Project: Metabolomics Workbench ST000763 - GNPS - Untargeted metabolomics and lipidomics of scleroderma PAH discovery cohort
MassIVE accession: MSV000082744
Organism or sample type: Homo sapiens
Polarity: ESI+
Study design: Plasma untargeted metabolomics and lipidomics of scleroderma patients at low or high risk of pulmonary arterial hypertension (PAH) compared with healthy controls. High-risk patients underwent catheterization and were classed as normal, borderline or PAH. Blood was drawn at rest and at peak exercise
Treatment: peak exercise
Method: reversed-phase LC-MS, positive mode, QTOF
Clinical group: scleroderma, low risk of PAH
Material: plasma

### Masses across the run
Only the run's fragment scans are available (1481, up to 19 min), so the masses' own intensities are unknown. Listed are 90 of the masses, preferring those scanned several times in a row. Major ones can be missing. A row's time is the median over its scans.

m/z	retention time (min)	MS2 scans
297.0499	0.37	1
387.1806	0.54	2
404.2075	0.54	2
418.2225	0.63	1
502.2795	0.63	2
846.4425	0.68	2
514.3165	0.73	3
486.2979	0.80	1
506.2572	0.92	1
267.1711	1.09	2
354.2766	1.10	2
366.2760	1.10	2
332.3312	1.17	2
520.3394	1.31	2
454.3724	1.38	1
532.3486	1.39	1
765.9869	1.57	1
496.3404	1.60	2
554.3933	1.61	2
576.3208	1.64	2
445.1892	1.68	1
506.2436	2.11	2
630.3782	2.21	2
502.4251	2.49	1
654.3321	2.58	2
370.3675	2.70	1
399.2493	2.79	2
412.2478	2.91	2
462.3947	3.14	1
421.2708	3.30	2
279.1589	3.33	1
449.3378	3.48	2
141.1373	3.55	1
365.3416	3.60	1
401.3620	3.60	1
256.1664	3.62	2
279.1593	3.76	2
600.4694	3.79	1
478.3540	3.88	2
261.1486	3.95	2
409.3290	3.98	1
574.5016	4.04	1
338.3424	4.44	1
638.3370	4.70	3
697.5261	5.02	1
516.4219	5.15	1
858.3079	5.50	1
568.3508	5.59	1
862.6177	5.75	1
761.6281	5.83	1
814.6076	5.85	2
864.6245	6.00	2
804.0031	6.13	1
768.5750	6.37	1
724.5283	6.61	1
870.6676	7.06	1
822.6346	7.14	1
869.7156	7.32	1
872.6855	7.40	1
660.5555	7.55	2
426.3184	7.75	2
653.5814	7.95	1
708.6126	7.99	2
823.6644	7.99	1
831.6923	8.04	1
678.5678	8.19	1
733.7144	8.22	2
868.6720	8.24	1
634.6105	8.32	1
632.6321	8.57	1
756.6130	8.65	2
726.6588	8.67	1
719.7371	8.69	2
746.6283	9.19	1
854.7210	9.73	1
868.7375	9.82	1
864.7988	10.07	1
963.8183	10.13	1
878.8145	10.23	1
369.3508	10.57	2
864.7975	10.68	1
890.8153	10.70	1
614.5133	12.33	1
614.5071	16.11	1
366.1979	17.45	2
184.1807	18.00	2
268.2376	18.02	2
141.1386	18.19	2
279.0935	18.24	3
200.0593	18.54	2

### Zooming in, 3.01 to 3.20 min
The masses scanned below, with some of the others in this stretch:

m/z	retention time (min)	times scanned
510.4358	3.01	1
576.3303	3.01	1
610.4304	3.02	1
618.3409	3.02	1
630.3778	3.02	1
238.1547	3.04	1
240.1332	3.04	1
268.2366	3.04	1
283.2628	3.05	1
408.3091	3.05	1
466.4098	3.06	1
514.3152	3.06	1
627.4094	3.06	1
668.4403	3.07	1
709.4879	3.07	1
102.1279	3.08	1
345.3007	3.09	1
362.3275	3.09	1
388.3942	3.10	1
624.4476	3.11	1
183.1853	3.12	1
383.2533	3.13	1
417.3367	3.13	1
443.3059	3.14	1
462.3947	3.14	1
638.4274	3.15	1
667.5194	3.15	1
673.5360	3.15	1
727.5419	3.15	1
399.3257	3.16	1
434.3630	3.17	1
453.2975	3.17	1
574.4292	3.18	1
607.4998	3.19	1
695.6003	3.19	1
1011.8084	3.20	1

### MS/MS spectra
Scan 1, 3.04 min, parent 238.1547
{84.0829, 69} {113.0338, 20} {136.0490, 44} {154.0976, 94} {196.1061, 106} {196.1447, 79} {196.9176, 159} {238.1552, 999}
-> Tentative composition C12H20N3O2+. This scan alone may not settle the call.

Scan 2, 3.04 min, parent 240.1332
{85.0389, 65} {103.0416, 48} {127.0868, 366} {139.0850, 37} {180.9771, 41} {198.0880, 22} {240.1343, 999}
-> Tentative composition C11H18N3O3+.
Assigned peaks: 85.0389 C3H5N2O+ | 103.0416 C7H5N+• | 127.0868 C6H11N2O+ | 198.0880 C8H12N3O3+ loss of C3H6 | 240.1343 precursor

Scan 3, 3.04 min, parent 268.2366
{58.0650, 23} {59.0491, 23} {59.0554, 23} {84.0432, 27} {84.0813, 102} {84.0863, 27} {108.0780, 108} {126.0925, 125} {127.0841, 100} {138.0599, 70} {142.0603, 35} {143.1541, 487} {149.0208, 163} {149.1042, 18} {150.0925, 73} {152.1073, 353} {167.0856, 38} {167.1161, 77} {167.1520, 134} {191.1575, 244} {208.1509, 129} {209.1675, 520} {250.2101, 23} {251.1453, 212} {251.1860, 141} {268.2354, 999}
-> By mass alone: 143.1541 C8H19N2+. No formula scored well. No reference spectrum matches.

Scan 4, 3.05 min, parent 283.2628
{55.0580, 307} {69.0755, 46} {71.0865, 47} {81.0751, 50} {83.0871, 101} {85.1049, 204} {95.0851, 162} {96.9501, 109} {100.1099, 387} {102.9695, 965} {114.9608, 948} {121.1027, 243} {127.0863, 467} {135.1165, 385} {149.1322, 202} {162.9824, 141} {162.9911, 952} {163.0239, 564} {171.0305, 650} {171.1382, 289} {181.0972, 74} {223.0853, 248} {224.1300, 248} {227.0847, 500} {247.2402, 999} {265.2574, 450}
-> By mass alone: 95.0851 C7H11+. No formula scored well. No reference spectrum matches.

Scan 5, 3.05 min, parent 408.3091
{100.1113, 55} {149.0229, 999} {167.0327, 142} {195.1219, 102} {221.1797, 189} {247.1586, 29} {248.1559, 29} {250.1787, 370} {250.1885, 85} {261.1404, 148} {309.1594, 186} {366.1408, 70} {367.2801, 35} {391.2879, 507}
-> Ion C24H42NO4+, likely [M+NH4]+ of C24H38O4; structure open.

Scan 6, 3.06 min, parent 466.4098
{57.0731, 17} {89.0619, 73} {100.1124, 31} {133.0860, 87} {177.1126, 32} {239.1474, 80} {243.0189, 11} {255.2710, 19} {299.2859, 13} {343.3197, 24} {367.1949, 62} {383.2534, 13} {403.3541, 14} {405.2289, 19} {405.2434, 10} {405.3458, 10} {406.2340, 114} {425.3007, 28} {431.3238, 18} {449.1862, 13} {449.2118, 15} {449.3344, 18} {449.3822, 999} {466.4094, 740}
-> Ion C25H56NO6+, likely [M+NH4]+ of C25H52O6; structure open. This scan alone may not settle the call.
Assigned peaks: 449.3822 C25H53O6+ loss of NH3 | 466.4094 precursor
Candidates for C25H52O6 [M+NH4]+, with the chance of each: CCCCCCCCCCCCCCCOCCOCCOCCOCCOCCO 0.48 | none of these 0.52

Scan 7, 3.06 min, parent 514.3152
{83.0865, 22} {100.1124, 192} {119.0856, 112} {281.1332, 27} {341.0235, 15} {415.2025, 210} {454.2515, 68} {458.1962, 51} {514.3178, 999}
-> By mass alone: 119.0856 C9H11+, 100.1124 C6H14N+, 83.0865 C6H11+. No formula scored well. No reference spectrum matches.

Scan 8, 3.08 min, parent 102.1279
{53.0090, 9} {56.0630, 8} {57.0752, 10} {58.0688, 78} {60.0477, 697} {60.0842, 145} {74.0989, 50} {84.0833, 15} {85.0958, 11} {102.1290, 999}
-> Tentative composition C6H16N+.

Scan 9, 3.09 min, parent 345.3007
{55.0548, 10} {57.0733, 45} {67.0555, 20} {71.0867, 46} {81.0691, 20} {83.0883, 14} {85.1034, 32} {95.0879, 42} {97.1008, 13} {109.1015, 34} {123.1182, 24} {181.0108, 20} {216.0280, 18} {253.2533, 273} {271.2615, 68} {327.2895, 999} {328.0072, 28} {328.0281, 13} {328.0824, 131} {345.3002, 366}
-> Ion C20H41O4+, likely [M+H]+ of C20H40O4; structure open. This scan alone may not settle the call.
Assigned peaks: 253.2533 C17H33O+ loss of C3H8O3 | 327.2895 C20H39O3+ loss of H2O | 345.3002 precursor

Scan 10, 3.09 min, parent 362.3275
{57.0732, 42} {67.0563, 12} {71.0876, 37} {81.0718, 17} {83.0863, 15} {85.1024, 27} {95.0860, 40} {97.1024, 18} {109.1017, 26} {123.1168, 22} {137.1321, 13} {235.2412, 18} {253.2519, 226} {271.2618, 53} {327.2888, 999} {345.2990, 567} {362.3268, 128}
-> Comes out with scan 9, and together they fit one molecule, C20H40O4, as [M+H]+ there and [M+NH4]+ here. Probably MG 17:0, C20H40O4, as [M+NH4]+.
Assigned peaks: 253.2519 C17H33O+ | 271.2618 C17H35O2+ loss of C3H9NO2 | 327.2888 C20H39O3+ loss of H2O + NH3 | 345.2990 C20H41O4+ loss of NH3 | 362.3268 precursor

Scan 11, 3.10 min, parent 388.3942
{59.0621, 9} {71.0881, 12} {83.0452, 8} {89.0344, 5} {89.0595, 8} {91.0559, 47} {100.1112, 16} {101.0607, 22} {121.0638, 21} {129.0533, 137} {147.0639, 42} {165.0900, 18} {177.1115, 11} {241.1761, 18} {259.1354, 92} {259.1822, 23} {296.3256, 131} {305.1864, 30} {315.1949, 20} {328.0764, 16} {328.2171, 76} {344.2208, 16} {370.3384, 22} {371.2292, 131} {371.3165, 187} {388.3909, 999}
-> By mass alone: 101.0607 C5H9O2+, 100.1112 C6H14N+. No formula scored well. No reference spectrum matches.

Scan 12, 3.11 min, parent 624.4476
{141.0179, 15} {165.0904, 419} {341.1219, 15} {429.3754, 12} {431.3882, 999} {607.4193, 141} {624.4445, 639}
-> Ion C35H62NO8+, likely [M+NH4]+ of C35H58O8; structure open. Likely class: Prenol lipids.
Assigned peaks: 165.0904 C10H13O2+ | 431.3882 C29H51O2+ | 607.4193 C35H59O8+ loss of NH3 | 624.4445 precursor
Candidates for C35H58O8 [M+NH4]+, with the chance of each: Cc1c(C)c2c(c(C)c1OC1OC(C(=O)O)C(O)C(O)C1O)CCC(C)(CCCC(C)CCCC(C)CCCC(C)C)O2 (in silico) 0.23 | none of these 0.77

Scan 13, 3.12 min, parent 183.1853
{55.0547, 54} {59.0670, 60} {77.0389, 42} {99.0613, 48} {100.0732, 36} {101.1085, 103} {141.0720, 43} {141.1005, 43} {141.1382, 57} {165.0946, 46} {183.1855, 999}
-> Ion C11H23N2+, likely [M+H]+ of C11H22N2; structure open.

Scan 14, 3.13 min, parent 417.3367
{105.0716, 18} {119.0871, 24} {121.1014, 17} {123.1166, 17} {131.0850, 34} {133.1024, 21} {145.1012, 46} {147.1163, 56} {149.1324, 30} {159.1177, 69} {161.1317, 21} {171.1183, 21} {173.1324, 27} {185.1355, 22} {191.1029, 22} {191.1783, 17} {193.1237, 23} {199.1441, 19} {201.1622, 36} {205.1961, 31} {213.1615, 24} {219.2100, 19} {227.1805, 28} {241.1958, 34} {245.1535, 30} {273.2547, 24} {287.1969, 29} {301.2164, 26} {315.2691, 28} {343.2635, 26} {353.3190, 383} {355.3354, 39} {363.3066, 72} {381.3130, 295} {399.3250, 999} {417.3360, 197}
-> Ion formula C27H45O3+; adduct and structure open.
Assigned peaks: 145.1012 C11H13+ | 147.1163 C11H15+ | 159.1177 C12H15+ | 353.3190 C26H41+ loss of CH2O2 + H2O | 363.3066 C27H39+ loss of 3 H2O | 399.3250 C27H43O2+ loss of H2O | 417.3360 precursor

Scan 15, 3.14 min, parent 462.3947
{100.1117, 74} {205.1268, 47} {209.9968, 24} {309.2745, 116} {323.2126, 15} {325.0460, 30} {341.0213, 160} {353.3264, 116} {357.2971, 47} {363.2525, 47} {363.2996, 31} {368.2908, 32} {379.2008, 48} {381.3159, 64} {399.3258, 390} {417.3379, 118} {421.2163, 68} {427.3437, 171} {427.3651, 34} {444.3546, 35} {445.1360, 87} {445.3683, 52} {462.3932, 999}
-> Tentative composition C29H52NO3+.

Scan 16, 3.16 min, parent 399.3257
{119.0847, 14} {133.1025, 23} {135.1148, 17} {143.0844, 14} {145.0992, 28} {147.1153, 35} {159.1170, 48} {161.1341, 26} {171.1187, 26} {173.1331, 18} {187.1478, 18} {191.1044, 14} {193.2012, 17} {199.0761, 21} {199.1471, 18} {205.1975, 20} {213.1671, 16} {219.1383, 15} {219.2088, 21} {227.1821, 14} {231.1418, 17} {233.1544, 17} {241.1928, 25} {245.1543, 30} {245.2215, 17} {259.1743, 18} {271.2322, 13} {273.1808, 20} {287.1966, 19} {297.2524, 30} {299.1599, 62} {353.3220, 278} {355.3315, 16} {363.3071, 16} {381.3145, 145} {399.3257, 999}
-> Ion formula C27H43O2+; adduct and structure open. Likely class: Steroids and steroid derivatives.
Assigned peaks: 119.0847 C9H11+ | 159.1170 C12H15+ | 173.1331 C13H17+ | 187.1478 C14H19+ | 199.1471 C15H19+ | 219.1383 C14H19O2+ | 233.1544 C15H21O2+ | 245.1543 C16H21O2+ | 353.3220 C26H41+ loss of CH2O2 | 363.3071 C27H39+ loss of 2 H2O | 381.3145 C27H41O+ loss of H2O | 399.3257 precursor
Candidates, with the chance of each: Calcitriol, C=C1C(=CC=C2CCCC3(C)C2CCC3C(C)CCCC(C)(C)O)CC(O)CC1O as [M+H-H2O]+ 0.27 | Secalciferol, C=C1CCC(O)CC1=CC=C1CCCC2(C)C1CCC2C(C)CCC(O)C(C)(C)O as [M+H-H2O]+ 0.17 | CC(C)=CCCC(C)C1CCC2C3CC=C4CC(O)CC(=O)C4(C)C3CCC12C as [M+H]+ 0.11 | Tacalcitol, C=C1C(=CC=C2CCCC3(C)C2CCC3C(C)CCC(O)C(C)C)CC(O)CC1O as [M+H-H2O]+ 0.08 | none of these 0.37

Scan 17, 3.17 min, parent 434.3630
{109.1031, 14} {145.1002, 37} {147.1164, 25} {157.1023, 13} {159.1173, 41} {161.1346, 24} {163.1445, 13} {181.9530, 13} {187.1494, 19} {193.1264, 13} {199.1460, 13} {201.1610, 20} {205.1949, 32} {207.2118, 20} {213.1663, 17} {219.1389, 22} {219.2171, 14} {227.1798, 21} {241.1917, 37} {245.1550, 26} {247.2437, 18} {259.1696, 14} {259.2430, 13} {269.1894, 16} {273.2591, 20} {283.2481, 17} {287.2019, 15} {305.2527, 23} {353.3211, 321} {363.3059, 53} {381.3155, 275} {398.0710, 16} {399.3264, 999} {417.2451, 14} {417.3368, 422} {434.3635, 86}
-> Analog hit: cholestan-6-oxo-3,5-diol (LMST01010126) | CC(C)CCCC(C)C1CCC2C3CC(=O)C4(O)CC(O)CCC4(C)C3CCC12C | [M+NH4]+ | delta -2.0157 | -H2. That gives C27H44O3 ([M+NH4]+). Treat the relationship as a lead only.
Assigned peaks: 157.1023 C12H13+ | 205.1949 C15H25+ | 207.2118 C15H27+ | 259.2430 C19H31+ | 353.3211 C26H41+ | 363.3059 C27H39+ | 381.3155 C27H41O+ loss of 2 H2O + NH3 | 399.3264 C27H43O2+ loss of H2O + NH3 | 417.3368 C27H45O3+ loss of NH3 | 434.3635 precursor

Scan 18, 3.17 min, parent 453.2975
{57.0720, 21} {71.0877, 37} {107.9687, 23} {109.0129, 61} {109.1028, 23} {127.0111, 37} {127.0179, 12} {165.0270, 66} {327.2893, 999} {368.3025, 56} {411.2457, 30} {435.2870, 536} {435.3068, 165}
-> Ion C22H46O7P+, likely [M+H]+ of C22H45O7P; structure open.
Assigned peaks: 327.2893 C20H39O3+ | 435.2870 C22H44O6P+ loss of H2O
Candidates for C22H45O7P [M+H]+, with the chance of each: CCCCCCCCCCCCCCCCC(=O)OCC(O)COP(=O)(OC)OC (in silico) 0.15 | none of these 0.85

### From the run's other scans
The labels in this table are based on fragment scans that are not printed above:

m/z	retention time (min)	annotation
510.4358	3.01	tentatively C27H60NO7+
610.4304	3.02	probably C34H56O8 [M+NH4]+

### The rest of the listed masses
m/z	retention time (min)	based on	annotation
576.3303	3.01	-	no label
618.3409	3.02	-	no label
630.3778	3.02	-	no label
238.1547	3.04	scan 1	tentatively C12H20N3O2+
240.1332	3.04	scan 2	tentatively C11H18N3O3+
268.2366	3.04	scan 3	no label
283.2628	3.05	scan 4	no label
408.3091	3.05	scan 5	probably C24H38O4 [M+NH4]+
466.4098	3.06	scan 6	probably C25H52O6 [M+NH4]+
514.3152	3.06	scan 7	no label
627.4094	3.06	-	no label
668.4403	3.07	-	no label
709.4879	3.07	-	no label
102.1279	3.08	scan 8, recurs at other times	tentatively C6H16N+ (perhaps background, or a peak's tail)
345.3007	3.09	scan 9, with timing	probably [M+H]+ of the molecule that gives 362.3275 (likely MG 17:0)
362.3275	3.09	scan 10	likely MG 17:0, C20H40O4 [M+NH4]+
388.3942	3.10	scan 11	no label
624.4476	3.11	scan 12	probably C35H58O8 [M+NH4]+
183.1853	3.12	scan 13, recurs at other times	probably C11H22N2 [M+H]+ (perhaps background, or a peak's tail)
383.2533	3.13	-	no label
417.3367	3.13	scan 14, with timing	probably [M+H]+ of the molecule that gives 434.3630 (C27H44O3)
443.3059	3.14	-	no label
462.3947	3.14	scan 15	tentatively C29H52NO3+
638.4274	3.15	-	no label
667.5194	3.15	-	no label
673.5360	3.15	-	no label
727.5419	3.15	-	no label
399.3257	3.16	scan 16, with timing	probably [M+H-H2O]+ of the molecule that gives 434.3630 (C27H44O3)
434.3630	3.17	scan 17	probably C27H44O3 [M+NH4]+
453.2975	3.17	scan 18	probably C22H45O7P [M+H]+
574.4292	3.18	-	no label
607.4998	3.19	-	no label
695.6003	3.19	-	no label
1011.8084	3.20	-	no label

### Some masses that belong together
- At 3.09 min, 2 masses probably come from one molecule, likely MG 17:0 (C20H40O4): 362.3275 [M+NH4]+ and 345.3007 [M+H]+.
- At 3.17 min, 3 masses probably come from one molecule, C27H44O3: 434.3630 [M+NH4]+, 417.3367 [M+H]+ and 399.3257 [M+H-H2O]+.